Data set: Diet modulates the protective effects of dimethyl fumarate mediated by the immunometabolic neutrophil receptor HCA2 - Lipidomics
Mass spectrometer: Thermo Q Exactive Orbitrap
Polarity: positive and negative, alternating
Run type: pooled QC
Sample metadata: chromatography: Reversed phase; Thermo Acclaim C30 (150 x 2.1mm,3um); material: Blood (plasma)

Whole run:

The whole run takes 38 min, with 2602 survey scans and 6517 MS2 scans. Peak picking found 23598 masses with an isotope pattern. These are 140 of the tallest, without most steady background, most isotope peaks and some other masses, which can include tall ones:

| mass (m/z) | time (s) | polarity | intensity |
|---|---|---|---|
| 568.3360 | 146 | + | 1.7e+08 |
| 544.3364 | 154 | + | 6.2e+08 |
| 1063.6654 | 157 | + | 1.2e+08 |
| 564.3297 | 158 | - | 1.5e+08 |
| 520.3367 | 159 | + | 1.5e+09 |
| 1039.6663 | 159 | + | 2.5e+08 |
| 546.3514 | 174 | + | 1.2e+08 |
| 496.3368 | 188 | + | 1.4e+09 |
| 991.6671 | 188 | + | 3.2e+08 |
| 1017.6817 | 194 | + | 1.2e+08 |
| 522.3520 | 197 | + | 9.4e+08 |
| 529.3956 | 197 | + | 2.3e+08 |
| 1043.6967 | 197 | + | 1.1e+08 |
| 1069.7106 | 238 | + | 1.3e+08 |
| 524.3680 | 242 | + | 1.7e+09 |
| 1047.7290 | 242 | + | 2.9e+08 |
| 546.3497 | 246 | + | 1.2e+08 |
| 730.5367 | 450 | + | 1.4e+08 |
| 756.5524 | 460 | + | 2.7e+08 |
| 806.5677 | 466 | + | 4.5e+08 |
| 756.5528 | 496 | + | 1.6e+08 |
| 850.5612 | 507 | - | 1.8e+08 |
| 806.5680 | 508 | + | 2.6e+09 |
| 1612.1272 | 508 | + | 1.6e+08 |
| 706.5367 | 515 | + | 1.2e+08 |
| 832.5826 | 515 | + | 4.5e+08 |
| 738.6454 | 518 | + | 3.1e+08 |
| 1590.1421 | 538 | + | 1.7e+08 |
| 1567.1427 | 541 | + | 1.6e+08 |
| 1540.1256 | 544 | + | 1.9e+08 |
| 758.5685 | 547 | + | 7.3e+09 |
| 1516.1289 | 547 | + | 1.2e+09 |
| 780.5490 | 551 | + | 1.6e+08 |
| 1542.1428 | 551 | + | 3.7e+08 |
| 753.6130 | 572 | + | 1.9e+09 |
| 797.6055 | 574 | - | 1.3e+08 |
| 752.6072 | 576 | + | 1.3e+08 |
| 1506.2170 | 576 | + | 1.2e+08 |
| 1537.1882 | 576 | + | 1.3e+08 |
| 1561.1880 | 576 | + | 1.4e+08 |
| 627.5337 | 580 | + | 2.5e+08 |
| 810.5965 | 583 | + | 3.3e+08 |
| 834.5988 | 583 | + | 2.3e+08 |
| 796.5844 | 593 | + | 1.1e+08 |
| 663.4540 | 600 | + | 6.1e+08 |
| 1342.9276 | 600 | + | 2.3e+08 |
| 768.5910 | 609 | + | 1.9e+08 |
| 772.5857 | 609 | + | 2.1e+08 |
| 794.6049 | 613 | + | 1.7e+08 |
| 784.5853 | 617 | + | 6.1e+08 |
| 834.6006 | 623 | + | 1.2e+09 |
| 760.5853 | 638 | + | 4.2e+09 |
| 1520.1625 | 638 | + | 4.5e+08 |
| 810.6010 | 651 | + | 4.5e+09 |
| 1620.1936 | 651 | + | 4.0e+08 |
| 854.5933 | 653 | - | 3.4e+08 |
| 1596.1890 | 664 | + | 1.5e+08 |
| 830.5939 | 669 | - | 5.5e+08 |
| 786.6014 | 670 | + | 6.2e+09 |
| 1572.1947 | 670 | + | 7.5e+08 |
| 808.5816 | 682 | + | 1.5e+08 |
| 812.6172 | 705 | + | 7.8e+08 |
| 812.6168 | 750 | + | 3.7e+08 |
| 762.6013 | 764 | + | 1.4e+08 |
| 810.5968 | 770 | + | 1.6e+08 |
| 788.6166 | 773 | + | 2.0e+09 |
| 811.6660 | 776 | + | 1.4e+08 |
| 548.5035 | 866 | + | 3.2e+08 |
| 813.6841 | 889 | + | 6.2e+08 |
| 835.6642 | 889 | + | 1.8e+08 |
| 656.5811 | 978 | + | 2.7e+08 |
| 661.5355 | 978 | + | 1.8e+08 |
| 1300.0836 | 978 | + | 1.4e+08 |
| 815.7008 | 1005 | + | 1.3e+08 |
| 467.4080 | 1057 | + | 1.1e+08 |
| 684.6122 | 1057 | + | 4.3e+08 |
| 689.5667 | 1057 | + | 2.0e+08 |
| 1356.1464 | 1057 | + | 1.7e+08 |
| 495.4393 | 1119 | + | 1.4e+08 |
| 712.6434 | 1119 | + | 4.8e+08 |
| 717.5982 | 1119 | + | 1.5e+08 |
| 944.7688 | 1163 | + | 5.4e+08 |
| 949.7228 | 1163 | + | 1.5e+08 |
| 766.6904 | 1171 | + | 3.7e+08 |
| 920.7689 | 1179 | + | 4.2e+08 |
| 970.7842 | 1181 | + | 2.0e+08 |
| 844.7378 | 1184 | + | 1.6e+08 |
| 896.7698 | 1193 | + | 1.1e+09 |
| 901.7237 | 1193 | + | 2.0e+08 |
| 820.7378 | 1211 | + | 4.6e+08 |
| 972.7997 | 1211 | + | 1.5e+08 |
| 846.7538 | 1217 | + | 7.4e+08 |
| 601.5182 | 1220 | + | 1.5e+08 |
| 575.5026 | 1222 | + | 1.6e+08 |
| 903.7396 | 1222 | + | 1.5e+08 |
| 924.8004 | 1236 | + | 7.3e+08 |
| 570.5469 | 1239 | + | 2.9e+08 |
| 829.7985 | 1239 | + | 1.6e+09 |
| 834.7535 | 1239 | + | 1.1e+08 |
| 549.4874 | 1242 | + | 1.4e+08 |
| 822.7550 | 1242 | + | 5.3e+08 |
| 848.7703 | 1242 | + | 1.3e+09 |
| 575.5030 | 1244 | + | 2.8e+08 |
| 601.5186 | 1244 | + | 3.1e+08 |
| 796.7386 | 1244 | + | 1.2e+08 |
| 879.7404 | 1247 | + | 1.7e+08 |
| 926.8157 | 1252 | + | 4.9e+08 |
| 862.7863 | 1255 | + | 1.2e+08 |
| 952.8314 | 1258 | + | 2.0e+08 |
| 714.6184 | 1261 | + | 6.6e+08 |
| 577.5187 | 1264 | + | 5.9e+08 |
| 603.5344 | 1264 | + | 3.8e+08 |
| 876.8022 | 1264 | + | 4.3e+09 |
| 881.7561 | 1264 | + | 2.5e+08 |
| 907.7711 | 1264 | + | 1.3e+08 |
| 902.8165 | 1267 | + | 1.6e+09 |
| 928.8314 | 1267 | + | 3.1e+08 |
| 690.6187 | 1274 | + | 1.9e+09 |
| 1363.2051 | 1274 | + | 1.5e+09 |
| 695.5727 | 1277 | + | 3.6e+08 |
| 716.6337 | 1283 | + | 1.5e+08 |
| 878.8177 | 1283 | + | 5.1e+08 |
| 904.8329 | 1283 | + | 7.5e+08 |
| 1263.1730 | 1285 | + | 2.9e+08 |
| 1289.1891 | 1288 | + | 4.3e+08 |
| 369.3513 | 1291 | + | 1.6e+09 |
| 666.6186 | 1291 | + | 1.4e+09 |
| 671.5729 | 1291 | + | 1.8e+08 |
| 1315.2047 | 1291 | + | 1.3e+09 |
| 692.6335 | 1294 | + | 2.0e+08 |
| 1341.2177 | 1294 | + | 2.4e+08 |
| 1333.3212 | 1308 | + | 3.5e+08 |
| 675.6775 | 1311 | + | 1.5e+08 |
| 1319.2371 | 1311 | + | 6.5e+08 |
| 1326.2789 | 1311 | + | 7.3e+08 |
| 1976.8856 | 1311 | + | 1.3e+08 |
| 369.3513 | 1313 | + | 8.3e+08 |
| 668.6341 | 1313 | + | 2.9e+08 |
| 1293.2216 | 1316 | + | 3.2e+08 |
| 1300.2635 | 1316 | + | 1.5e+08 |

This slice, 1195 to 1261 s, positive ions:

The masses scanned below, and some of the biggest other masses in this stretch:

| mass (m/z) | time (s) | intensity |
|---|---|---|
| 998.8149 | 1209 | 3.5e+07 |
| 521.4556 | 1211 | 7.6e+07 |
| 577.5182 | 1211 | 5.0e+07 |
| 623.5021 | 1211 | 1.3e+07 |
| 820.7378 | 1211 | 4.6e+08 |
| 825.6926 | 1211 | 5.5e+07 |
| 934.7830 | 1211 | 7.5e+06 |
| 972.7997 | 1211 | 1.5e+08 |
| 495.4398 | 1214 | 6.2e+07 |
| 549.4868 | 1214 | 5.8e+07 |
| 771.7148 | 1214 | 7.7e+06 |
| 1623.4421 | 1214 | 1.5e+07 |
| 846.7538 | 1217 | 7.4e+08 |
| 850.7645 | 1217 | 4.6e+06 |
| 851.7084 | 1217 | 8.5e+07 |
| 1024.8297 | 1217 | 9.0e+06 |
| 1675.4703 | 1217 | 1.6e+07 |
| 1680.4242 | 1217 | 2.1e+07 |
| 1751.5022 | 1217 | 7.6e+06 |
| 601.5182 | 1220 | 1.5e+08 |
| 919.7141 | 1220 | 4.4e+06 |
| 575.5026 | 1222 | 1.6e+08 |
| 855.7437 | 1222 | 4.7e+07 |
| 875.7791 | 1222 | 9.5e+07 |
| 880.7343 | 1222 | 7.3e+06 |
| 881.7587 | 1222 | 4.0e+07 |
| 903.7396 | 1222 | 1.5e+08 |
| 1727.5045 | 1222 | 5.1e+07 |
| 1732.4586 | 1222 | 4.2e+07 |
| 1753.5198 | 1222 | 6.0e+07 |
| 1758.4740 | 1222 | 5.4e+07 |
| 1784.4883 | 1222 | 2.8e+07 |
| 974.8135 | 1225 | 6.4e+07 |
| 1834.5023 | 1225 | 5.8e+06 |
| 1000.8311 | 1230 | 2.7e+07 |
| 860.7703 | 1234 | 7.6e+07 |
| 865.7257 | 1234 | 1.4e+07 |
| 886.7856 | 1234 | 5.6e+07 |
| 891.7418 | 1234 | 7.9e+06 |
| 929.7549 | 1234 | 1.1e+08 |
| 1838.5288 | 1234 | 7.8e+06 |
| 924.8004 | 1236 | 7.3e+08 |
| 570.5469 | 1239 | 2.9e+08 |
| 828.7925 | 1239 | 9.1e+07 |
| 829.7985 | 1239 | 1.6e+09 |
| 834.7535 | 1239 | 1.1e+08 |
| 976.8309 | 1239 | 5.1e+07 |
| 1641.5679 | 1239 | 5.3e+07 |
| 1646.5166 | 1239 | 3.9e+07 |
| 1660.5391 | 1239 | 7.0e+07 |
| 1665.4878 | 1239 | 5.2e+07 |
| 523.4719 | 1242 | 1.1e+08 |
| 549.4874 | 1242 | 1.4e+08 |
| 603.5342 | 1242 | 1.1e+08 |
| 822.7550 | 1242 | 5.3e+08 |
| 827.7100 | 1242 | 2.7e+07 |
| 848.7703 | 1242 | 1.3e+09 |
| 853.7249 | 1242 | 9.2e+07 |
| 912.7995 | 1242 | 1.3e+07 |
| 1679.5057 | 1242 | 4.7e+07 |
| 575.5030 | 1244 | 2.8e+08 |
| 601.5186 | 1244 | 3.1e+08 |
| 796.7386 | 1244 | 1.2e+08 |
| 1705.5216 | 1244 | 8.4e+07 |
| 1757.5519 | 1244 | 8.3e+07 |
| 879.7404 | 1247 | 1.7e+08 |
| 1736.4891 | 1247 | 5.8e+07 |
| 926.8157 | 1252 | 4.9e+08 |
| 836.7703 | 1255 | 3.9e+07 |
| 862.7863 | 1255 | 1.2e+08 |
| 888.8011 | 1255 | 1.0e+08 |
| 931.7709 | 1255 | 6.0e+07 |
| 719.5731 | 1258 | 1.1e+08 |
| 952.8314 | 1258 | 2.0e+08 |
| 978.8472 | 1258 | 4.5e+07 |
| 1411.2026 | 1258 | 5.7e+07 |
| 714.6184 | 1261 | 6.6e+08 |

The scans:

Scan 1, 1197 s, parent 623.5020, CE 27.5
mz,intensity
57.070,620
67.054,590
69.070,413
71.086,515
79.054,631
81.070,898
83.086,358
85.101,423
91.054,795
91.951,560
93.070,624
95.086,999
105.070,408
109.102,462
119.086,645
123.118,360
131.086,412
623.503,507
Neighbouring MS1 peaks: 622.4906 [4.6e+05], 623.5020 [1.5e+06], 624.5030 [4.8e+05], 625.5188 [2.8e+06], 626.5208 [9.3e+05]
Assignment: Best ion formula, uncertain: C41H67O4+.
Assigned peaks: 623.503 C41H67O4+ (precursor) | 131.086 C10H11+ | 123.118 C9H15+ | 119.086 C9H11+ | 109.102 C8H13+ | 105.070 C8H9+ | 95.086 C7H11+ | 93.070 C7H9+ | 91.054 C7H7+ | 85.101 C6H13+ | 83.086 C6H11+ | 81.070 C6H9+ | 79.054 C6H7+ | 71.086 C5H11+ | 69.070 C5H9+ | 67.054 C5H7+ | 57.070 C4H9+

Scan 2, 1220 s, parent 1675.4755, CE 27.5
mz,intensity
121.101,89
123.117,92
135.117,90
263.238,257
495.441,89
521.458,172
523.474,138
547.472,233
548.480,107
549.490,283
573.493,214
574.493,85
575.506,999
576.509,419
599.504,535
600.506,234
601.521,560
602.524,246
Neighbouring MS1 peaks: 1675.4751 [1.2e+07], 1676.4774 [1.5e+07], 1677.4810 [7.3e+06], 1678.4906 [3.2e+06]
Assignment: Ion formula C106H196NO12+; adduct and structure open. This ion alone may not settle the call. Some main peaks are unassigned, so the spectrum may be mixed.

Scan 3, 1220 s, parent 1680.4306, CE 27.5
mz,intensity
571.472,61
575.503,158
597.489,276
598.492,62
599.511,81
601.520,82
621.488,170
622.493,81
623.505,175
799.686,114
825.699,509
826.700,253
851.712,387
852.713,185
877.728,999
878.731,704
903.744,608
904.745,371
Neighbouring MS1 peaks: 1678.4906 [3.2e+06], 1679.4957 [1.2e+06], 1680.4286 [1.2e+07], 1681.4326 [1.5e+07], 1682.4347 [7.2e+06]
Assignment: Best ion formula, uncertain: C106H192NaO12+. This ion alone may not settle the call. Some main peaks are unassigned, so the spectrum may be mixed.

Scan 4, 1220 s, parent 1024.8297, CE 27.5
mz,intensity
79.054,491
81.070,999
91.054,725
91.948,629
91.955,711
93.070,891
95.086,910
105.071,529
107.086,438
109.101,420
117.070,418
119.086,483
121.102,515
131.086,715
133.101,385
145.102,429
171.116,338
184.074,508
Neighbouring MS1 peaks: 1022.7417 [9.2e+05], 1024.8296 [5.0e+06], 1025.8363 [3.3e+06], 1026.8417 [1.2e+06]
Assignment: By mass alone: 145.102 C11H13+, 133.101 C10H13+, 131.086 C10H11+, 121.102 C9H13+, 119.086 C9H11+, 117.070 C9H9+, 109.101 C8H13+, 107.086 C8H11+, 105.071 C8H9+, 95.086 C7H11+, 93.070 C7H9+, 91.054 C7H7+, 81.070 C6H9+, 79.054 C6H7+. Commonly read as 91.054 (benzyl or tropylium), though other structures fit.

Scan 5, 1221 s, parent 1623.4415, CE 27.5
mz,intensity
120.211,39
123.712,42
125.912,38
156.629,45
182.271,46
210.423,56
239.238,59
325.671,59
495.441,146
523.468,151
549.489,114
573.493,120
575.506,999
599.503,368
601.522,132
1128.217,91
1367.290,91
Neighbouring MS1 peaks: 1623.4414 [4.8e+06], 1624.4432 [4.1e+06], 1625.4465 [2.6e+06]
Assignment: Ion formula C102H192NO12+; adduct and structure open. This ion alone may not settle the call. Some main peaks are unassigned, so the spectrum may be mixed.

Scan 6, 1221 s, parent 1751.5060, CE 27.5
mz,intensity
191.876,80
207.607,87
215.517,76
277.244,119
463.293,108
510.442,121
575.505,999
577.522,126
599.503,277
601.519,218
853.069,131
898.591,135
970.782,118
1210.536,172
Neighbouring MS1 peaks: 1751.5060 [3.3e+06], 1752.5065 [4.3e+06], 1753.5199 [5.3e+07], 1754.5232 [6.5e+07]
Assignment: Best ion formula, uncertain: C112H200NO12+. This ion alone may not settle the call. Some main peaks are unassigned, so the spectrum may be mixed.

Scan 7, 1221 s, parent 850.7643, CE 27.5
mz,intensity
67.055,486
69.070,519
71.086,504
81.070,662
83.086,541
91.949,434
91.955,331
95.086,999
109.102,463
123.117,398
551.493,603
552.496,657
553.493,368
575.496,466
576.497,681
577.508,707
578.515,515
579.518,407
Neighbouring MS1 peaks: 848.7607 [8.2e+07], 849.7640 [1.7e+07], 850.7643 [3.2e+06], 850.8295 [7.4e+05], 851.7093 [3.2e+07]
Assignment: By mass alone: 123.117 C9H15+, 109.102 C8H13+, 95.086 C7H11+, 83.086 C6H11+, 81.070 C6H9+, 71.086 C5H11+, 69.070 C5H9+, 67.055 C5H7+.

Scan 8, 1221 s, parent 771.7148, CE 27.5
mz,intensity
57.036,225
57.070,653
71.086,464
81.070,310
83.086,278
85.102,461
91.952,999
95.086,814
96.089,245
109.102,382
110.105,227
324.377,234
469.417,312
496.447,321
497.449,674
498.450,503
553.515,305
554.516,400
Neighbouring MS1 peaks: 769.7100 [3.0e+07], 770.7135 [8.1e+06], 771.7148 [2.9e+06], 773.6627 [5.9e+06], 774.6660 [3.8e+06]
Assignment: By mass alone: 109.102 C8H13+, 95.086 C7H11+, 85.102 C6H13+, 83.086 C6H11+, 81.070 C6H9+, 71.086 C5H11+, 57.070 C4H9+.

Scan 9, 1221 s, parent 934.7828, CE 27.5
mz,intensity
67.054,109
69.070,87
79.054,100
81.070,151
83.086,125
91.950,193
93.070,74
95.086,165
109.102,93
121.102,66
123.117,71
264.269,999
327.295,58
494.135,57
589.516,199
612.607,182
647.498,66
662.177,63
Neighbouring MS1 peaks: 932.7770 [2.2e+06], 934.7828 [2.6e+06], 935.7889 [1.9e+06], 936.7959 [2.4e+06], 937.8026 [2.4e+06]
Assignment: Ion formula C60H104NO6+; adduct and structure open. Likely class: Glycerolipids. A better scan would help confirm this.
Assigned peaks: 264.269 C18H34N+ | 123.117 C9H15+ | 121.102 C9H13+ | 109.102 C8H13+ | 95.086 C7H11+ | 93.070 C7H9+ | 83.086 C6H11+ | 81.070 C6H9+ | 79.054 C6H7+ | 69.070 C5H9+ | 67.054 C5H7+

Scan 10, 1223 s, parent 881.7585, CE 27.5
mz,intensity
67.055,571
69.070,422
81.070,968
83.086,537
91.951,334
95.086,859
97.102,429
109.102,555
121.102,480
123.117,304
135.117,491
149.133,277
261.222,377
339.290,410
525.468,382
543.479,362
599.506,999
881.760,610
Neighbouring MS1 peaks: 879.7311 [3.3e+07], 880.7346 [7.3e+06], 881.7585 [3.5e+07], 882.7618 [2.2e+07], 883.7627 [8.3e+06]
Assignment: Best ion formula, uncertain: C57H101O6+.
Assigned peaks: 881.760 C57H101O6+ (precursor) | 599.506 C39H67O4+ | 543.479 C36H63O3+ | 525.468 C36H61O2+ | 339.290 C21H39O3+ | 261.222 C18H29O+ | 149.133 C11H17+ | 135.117 C10H15+ | 123.117 C9H15+ | 121.102 C9H13+ | 109.102 C8H13+ | 97.102 C7H13+ | 95.086 C7H11+ | 83.086 C6H11+ | 81.070 C6H9+ | 69.070 C5H9+ | 67.055 C5H7+

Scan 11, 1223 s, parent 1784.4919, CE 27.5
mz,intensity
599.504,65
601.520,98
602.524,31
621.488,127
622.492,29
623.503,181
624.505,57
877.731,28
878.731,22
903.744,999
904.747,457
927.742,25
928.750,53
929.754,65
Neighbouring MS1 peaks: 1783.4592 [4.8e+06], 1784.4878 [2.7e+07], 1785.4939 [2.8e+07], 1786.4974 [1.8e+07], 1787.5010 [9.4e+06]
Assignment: Elutes with scan 10, and the two masses fit one molecule, C57H100O6, as [M+H]+ there and [2M+Na]+ here. That would make the ion C114H200NaO12+.

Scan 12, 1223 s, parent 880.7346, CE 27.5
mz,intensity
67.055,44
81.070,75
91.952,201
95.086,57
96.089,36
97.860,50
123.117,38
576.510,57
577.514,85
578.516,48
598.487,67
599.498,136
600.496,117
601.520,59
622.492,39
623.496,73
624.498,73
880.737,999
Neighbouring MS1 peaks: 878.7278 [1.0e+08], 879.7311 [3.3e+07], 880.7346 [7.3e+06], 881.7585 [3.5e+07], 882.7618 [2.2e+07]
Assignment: Best ion formula, uncertain: C54H99NNaO6+. This ion alone may not settle the call.
Assigned peaks: 880.737 C54H99NNaO6+ (precursor) | 624.498 C38H67NNaO4+ | 622.492 C39H67NaO4+• | 123.117 C9H15+ | 95.086 C7H11+ | 81.070 C6H9+ | 67.055 C5H7+

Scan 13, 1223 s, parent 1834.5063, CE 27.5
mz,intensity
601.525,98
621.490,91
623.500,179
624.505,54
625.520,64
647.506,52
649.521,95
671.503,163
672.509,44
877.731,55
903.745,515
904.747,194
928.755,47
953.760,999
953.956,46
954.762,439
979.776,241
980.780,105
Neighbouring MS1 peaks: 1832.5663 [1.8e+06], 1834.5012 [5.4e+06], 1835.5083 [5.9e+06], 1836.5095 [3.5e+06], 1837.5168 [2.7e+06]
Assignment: Best ion formula, uncertain: C120H201O12+. This ion alone may not settle the call. Some main peaks are unassigned, so the spectrum may be mixed.

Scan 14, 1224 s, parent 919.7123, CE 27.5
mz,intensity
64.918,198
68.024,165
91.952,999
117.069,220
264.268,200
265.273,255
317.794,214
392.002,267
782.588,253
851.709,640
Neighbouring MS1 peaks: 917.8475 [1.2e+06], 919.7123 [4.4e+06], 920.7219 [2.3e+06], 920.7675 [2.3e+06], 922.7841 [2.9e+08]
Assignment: Appears at about the same time as scan 10, and the two masses fit one molecule, C57H100O6, as [M+H]+ there and [M+K]+ here. So this ion is probably C57H100KO6+.

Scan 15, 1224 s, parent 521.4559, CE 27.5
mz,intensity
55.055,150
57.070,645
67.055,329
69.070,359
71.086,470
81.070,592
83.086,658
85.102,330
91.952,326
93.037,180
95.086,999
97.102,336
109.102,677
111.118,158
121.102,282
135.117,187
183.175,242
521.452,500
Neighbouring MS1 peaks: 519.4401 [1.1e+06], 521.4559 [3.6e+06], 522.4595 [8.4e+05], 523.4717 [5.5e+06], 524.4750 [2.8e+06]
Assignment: Candidate ion formulas, none certain: C33H61O4+ 0.82. Assuming C33H61O4+: fragment formulas: 183.175 C12H23O+, 135.117 C10H15+, 121.102 C9H13+, 111.118 C8H15+, 109.102 C8H13+, 97.102 C7H13+, 95.086 C7H11+, 85.102 C6H13+, 83.086 C6H11+, 81.070 C6H9+, 71.086 C5H11+, 69.070 C5H9+, 67.055 C5H7+, 57.070 C4H9+, 55.055 C4H7+.

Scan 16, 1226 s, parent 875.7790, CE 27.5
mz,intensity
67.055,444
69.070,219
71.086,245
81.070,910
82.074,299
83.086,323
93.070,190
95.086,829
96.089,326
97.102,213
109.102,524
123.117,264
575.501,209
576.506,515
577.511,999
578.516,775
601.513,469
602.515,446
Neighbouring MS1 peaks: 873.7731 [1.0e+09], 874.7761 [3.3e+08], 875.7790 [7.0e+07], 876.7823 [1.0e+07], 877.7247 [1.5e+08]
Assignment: Ion formula C54H103N2O6+; adduct and structure open. This ion alone may not settle the call.
Assigned peaks: 602.515 C38H68NO4+ | 601.513 C34H69N2O6+ | 578.516 C36H68NO4+ | 577.511 C36H67NO4+• | 123.117 C9H15+ | 109.102 C8H13+ | 97.102 C7H13+ | 95.086 C7H11+ | 93.070 C7H9+ | 83.086 C6H11+ | 81.070 C6H9+ | 71.086 C5H11+ | 69.070 C5H9+ | 67.055 C5H7+

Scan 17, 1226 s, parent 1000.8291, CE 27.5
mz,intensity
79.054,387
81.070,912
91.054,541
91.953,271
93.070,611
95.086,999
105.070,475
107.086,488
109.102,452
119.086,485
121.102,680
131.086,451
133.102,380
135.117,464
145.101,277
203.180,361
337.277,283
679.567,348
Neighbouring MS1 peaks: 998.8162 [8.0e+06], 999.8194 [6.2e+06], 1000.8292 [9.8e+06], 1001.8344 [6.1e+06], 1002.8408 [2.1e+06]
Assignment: Ion formula C65H110NO6+; adduct and structure open. Likely class: Glycerolipids.
Assigned peaks: 679.567 C45H75O4+ | 203.180 C15H23+ | 145.101 C11H13+ | 135.117 C10H15+ | 133.102 C10H13+ | 131.086 C10H11+ | 121.102 C9H13+ | 119.086 C9H11+ | 109.102 C8H13+ | 107.086 C8H11+ | 105.070 C8H9+ | 95.086 C7H11+ | 93.070 C7H9+ | 91.054 C7H7+ | 81.070 C6H9+ | 79.054 C6H7+

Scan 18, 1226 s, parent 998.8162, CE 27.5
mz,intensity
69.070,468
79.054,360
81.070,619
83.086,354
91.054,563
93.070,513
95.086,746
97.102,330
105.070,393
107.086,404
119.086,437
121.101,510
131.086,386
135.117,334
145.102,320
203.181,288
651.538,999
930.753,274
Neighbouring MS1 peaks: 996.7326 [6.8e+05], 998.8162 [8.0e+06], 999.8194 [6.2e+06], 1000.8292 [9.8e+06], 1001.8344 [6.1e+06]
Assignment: Ion formula C65H108NO6+; adduct and structure open. Likely class: Glycerolipids.
Assigned peaks: 930.753 C60H100NO6+ | 651.538 C43H71O4+ | 203.181 C15H23+ | 145.102 C11H13+ | 135.117 C10H15+ | 131.086 C10H11+ | 121.101 C9H13+ | 119.086 C9H11+ | 107.086 C8H11+ | 105.070 C8H9+ | 97.102 C7H13+ | 95.086 C7H11+ | 93.070 C7H9+ | 91.054 C7H7+ | 83.086 C6H11+ | 81.070 C6H9+ | 79.054 C6H7+ | 69.070 C5H9+

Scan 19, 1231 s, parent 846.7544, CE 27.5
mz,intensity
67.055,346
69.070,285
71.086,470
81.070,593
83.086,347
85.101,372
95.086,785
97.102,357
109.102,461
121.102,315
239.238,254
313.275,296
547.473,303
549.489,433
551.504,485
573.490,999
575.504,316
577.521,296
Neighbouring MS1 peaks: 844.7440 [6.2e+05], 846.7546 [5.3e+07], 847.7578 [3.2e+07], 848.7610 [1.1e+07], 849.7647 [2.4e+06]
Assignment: Lipid: TG 50:3 (C53H96O6, [M+NH4]+).
Assigned peaks: 577.521 C37H69O4+ | 575.504 C37H67O4+ | 573.490 C37H65O4+ | 551.504 C35H67O4+ | 549.489 C35H65O4+ | 547.473 C35H63O4+ | 313.275 C19H37O3+ | 239.238 C16H31O+ | 121.102 C9H13+ | 109.102 C8H13+ | 97.102 C7H13+ | 95.086 C7H11+ | 85.101 C6H13+ | 83.086 C6H11+ | 81.070 C6H9+ | 71.086 C5H11+ | 69.070 C5H9+ | 67.055 C5H7+

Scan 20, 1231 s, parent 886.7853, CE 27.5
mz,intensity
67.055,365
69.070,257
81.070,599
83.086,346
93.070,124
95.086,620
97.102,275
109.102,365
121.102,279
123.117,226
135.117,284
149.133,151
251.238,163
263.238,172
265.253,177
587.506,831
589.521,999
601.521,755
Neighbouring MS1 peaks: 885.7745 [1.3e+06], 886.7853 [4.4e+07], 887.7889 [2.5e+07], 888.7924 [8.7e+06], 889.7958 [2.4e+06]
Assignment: Lipid: TG 53:4 (C56H100O6, [M+NH4]+).
Assigned peaks: 601.521 C39H69O4+ | 589.521 C38H69O4+ | 587.506 C38H67O4+ | 265.253 C18H33O+ | 263.238 C18H31O+ | 251.238 C17H31O+ | 149.133 C11H17+ | 135.117 C10H15+ | 123.117 C9H15+ | 121.102 C9H13+ | 109.102 C8H13+ | 97.102 C7H13+ | 95.086 C7H11+ | 93.070 C7H9+ | 83.086 C6H11+ | 81.070 C6H9+ | 69.070 C5H9+ | 67.055 C5H7+

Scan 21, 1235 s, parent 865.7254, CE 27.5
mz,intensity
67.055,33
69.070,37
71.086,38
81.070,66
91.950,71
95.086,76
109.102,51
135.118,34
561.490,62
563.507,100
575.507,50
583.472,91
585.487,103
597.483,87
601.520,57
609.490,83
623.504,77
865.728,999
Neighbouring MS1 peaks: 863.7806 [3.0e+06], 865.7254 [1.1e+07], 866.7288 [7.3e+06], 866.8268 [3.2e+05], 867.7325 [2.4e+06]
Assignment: Ion C54H98NaO6+, likely [M+Na]+ of C54H98O6; structure open. Likely class: Glycerolipids.
Assigned peaks: 865.728 C54H98NaO6+ (precursor) | 623.504 C39H68NaO4+ | 609.490 C38H66NaO4+ | 597.483 C37H66NaO4+ | 135.118 C10H15+ | 109.102 C8H13+ | 95.086 C7H11+ | 81.070 C6H9+ | 71.086 C5H11+ | 69.070 C5H9+ | 67.055 C5H7+

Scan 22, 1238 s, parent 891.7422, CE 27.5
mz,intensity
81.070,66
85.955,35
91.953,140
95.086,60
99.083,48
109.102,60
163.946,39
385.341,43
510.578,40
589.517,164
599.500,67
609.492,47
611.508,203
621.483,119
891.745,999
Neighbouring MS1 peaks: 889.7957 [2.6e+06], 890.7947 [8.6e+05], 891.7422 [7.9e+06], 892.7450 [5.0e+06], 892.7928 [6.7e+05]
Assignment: Appears at about the same time as scan 20, and the two masses fit one molecule, C56H100O6, as [M+NH4]+ there and [M+Na]+ here. So this ion is probably C56H100NaO6+.
Assigned peaks: 891.745 C56H100NaO6+ (precursor) | 621.483 C39H66NaO4+ | 611.508 C40H67O4+ | 599.500 C37H68NaO4+ | 109.102 C8H13+ | 95.086 C7H11+ | 81.070 C6H9+

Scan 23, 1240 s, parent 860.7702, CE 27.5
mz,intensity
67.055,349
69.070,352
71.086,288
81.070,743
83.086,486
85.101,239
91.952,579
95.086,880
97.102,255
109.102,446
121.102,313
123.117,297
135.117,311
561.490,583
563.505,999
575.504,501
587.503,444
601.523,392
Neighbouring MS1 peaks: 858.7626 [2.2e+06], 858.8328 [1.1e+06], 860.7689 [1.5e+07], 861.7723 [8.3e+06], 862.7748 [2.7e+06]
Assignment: Appears at about the same time as scan 21, and together they fit one molecule, C54H98O6, as [M+Na]+ there and [M+NH4]+ here. Level 3: TG 51:3 | C54H98O6 | [M+NH4]+.
Assigned peaks: 601.523 C39H69O4+ | 587.503 C38H67O4+ | 575.504 C37H67O4+ | 563.505 C36H67O4+ | 561.490 C36H65O4+ | 135.117 C10H15+ | 123.117 C9H15+ | 121.102 C9H13+ | 109.102 C8H13+ | 97.102 C7H13+ | 95.086 C7H11+ | 85.101 C6H13+ | 83.086 C6H11+ | 81.070 C6H9+ | 71.086 C5H11+ | 69.070 C5H9+ | 67.055 C5H7+

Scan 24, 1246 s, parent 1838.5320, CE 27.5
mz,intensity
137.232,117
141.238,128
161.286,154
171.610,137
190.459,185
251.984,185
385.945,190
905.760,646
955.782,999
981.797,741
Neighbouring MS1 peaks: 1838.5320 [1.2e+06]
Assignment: Best ion formula, uncertain: C120H205O12+. This ion alone may not settle the call. Some main peaks are unassigned, so the spectrum may be mixed.

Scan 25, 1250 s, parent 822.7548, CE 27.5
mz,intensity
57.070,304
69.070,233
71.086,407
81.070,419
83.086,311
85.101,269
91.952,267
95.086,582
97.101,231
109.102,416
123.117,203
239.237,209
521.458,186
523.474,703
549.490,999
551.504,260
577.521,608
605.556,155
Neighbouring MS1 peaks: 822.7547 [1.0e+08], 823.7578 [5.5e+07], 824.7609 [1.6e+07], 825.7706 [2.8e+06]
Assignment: triacylglycerol; TG 48:1; C51H96O6; [M+NH4]+.
Assigned peaks: 605.556 C39H73O4+ | 577.521 C37H69O4+ | 551.504 C35H67O4+ | 549.490 C35H65O4+ | 523.474 C33H63O4+ | 521.458 C33H61O4+ | 239.237 C16H31O+ | 123.117 C9H15+ | 109.102 C8H13+ | 97.101 C7H13+ | 95.086 C7H11+ | 85.101 C6H13+ | 83.086 C6H11+ | 81.070 C6H9+ | 71.086 C5H11+ | 69.070 C5H9+ | 57.070 C4H9+

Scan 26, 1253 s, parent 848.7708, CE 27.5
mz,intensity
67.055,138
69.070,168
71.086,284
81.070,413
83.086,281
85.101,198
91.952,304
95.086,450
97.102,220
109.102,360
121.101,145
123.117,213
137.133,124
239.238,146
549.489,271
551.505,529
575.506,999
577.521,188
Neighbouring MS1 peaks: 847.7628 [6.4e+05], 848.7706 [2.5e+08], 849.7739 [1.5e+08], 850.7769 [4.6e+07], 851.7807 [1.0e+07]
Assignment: Lipid: TG 50:2 (C53H98O6, [M+NH4]+). Only the total of carbons and double bonds is known.
Assigned peaks: 577.521 C37H69O4+ | 575.506 C37H67O4+ | 551.505 C35H67O4+ | 549.489 C35H65O4+ | 239.238 C16H31O+ | 137.133 C10H17+ | 123.117 C9H15+ | 121.101 C9H13+ | 109.102 C8H13+ | 97.102 C7H13+ | 95.086 C7H11+ | 85.101 C6H13+ | 83.086 C6H11+ | 81.070 C6H9+ | 71.086 C5H11+ | 69.070 C5H9+ | 67.055 C5H7+

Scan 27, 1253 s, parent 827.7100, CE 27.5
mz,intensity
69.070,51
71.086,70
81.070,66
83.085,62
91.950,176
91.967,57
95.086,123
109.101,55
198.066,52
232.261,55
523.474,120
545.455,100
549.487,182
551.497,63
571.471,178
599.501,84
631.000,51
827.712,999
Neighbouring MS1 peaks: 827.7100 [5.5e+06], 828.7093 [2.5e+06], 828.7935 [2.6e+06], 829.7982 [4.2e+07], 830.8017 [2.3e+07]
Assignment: Comes out with scan 25, and the two masses fit one molecule, C51H96O6, as [M+NH4]+ there and [M+Na]+ here. The ion is then C51H96NaO6+.
Assigned peaks: 827.712 C51H96NaO6+ (precursor) | 599.501 C37H68NaO4+ | 571.471 C35H64NaO4+ | 109.101 C8H13+ | 95.086 C7H11+ | 83.085 C6H11+ | 81.070 C6H9+ | 71.086 C5H11+ | 69.070 C5H9+

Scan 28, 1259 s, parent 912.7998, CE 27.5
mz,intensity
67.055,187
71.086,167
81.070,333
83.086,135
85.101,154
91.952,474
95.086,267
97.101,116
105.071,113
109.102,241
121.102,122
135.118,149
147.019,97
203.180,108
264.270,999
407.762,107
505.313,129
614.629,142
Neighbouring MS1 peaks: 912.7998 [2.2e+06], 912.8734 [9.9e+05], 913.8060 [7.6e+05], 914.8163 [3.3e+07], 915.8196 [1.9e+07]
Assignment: Ion formula C58H106NO6+; adduct and structure open. Likely class: Glycerolipids.
Assigned peaks: 614.629 C42H80NO+ | 264.270 C18H34N+ | 203.180 C15H23+ | 135.118 C10H15+ | 121.102 C9H13+ | 109.102 C8H13+ | 105.071 C8H9+ | 97.101 C7H13+ | 95.086 C7H11+ | 85.101 C6H13+ | 83.086 C6H11+ | 81.070 C6H9+ | 71.086 C5H11+ | 67.055 C5H7+

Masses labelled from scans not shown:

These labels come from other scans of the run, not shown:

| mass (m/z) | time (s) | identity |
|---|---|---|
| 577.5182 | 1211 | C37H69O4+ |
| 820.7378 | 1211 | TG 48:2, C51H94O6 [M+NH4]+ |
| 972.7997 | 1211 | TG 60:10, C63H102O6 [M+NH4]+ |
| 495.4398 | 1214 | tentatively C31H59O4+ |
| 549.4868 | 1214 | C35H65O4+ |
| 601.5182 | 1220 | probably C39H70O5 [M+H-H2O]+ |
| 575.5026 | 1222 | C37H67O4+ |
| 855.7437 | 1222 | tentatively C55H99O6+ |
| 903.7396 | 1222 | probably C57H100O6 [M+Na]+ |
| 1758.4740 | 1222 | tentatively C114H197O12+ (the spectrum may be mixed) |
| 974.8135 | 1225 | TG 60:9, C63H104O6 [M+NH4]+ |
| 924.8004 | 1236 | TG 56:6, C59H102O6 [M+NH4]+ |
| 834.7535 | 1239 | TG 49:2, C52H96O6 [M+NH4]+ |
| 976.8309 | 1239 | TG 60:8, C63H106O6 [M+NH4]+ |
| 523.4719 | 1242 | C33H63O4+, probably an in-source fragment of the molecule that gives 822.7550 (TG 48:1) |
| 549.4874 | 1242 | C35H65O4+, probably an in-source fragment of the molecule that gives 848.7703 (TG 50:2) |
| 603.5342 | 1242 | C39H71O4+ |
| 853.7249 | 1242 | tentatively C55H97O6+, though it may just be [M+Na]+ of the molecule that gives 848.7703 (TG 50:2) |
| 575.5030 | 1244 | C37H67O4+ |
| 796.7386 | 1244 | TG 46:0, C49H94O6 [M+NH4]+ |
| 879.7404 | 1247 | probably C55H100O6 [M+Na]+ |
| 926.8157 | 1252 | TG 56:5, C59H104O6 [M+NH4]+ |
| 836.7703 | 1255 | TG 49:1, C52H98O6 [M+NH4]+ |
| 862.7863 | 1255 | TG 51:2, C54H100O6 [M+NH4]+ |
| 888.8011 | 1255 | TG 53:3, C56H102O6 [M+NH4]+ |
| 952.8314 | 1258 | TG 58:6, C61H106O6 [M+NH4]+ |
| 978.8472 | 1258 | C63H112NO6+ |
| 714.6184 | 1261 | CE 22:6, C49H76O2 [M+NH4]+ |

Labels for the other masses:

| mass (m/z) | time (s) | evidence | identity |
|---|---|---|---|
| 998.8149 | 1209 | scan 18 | C65H108NO6+ |
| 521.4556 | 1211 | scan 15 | no label |
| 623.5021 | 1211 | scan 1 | tentatively C41H67O4+ |
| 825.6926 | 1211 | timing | probably [M+Na]+ of the molecule that gives 820.7378 (TG 48:2) |
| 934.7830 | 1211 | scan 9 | probably C60H104NO6+ |
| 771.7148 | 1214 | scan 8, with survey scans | probably an isotope peak of 768.7066 |
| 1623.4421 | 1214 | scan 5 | probably C102H192NO12+ (the spectrum may be mixed) |
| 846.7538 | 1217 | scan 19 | TG 50:3, C53H96O6 [M+NH4]+ |
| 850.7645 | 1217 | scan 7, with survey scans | probably an isotope peak of 846.7538 |
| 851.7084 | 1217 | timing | probably [M+Na]+ of the molecule that gives 846.7538 (TG 50:3) |
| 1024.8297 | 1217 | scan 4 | no label |
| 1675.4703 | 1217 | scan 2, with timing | probably [2M+NH4]+ of the molecule that gives 846.7538 (TG 50:3) |
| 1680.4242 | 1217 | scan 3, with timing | probably [2M+Na]+ of the molecule that gives 846.7538 (TG 50:3) |
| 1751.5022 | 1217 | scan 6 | tentatively C112H200NO12+ (the spectrum may be mixed) |
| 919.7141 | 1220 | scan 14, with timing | probably [M+K]+ of the molecule that gives 903.7396 (C57H100O6) |
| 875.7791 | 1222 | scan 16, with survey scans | probably an isotope peak of 872.7704, and not the ion that its scan alone suggests |
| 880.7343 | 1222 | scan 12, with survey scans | probably an isotope peak of 877.7246, and not the ion that its scan alone suggests |
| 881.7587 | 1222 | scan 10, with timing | probably [M+H]+ of the molecule that gives 903.7396 (C57H100O6) |
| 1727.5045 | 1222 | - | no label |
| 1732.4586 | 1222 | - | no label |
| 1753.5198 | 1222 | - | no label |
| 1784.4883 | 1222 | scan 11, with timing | probably [2M+Na]+ of the molecule that gives 903.7396 (C57H100O6) |
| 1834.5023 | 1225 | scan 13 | tentatively C120H201O12+ (the spectrum may be mixed) |
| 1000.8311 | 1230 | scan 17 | C65H110NO6+ |
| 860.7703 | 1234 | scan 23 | TG 51:3, C54H98O6 [M+NH4]+ |
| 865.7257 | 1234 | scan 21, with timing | probably [M+Na]+ of the molecule that gives 860.7703 (TG 51:3) |
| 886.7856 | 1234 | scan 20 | TG 53:4, C56H100O6 [M+NH4]+ |
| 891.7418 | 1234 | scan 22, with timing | probably [M+Na]+ of the molecule that gives 886.7856 (TG 53:4) |
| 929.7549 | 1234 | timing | probably [M+Na]+ of the molecule that gives 924.8004 (TG 56:6) |
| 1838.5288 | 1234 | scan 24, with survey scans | probably an isotope peak of 1836.5187, and not the ion that its scan alone suggests |
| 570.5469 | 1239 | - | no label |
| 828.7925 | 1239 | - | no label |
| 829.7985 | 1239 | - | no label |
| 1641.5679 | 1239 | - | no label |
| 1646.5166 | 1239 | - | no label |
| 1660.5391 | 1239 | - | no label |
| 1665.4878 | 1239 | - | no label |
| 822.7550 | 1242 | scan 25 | TG 48:1, C51H96O6 [M+NH4]+ |
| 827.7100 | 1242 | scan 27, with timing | probably [M+Na]+ of the molecule that gives 822.7550 (TG 48:1) |
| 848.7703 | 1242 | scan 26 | TG 50:2, C53H98O6 [M+NH4]+ |
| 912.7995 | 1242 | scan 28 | C58H106NO6+ |
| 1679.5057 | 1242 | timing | probably [2M+NH4]+ of the molecule that gives 848.7703 (TG 50:2) |
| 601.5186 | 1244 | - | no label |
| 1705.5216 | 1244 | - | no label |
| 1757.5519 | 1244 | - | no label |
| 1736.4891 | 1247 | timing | probably [2M+Na]+ of the molecule that gives 879.7404 (C55H100O6) |
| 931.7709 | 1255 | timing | probably [M+Na]+ of the molecule that gives 926.8157 (TG 56:5) |
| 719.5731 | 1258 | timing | probably [M+Na]+ of the molecule that gives 714.6184 (CE 22:6) |
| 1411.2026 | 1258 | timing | probably [2M+NH4]+ of the molecule that gives 714.6184 (CE 22:6) |

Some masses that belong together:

- At 1211 s, 2 masses probably come from one molecule, TG 48:2 (C51H94O6): 820.7378 [M+NH4]+ and 825.6926 [M+Na]+.
- At 1217 s, 4 masses probably come from one molecule, TG 50:3 (C53H96O6): 846.7538 [M+NH4]+, 851.7084 [M+Na]+, 1680.4242 [2M+Na]+ and 1675.4703 [2M+NH4]+.
- At 1222 s, 4 masses probably come from one molecule, C57H100O6: 903.7396 [M+Na]+, 881.7587 [M+H]+, 919.7141 [M+K]+ and 1784.4883 [2M+Na]+.
- At 1234 s, 2 masses probably come from one molecule, TG 51:3 (C54H98O6): 860.7703 [M+NH4]+ and 865.7257 [M+Na]+.
- At 1234 s, 2 masses probably come from one molecule, TG 53:4 (C56H100O6): 886.7856 [M+NH4]+ and 891.7418 [M+Na]+.
- At 1236 s, 2 masses probably come from one molecule, TG 56:6 (C59H102O6): 924.8004 [M+NH4]+ and 929.7549 [M+Na]+.
- At 1242 s, 3 masses probably come from one molecule, TG 50:2 (C53H98O6): 848.7703 [M+NH4]+, 1679.5057 [2M+NH4]+ and 549.4874 fragment.
- At 1242 s, 3 masses probably come from one molecule, TG 48:1 (C51H96O6): 822.7550 [M+NH4]+, 827.7100 [M+Na]+ and 523.4719 fragment.
- At 1247 s, 2 masses probably come from one molecule, C55H100O6: 879.7404 [M+Na]+ and 1736.4891 [2M+Na]+.
- At 1252 s, 2 masses probably come from one molecule, TG 56:5 (C59H104O6): 926.8157 [M+NH4]+ and 931.7709 [M+Na]+.
- At 1261 s, 3 masses probably come from one molecule, CE 22:6 (C49H76O2): 714.6184 [M+NH4]+, 719.5731 [M+Na]+ and 1411.2026 [2M+NH4]+.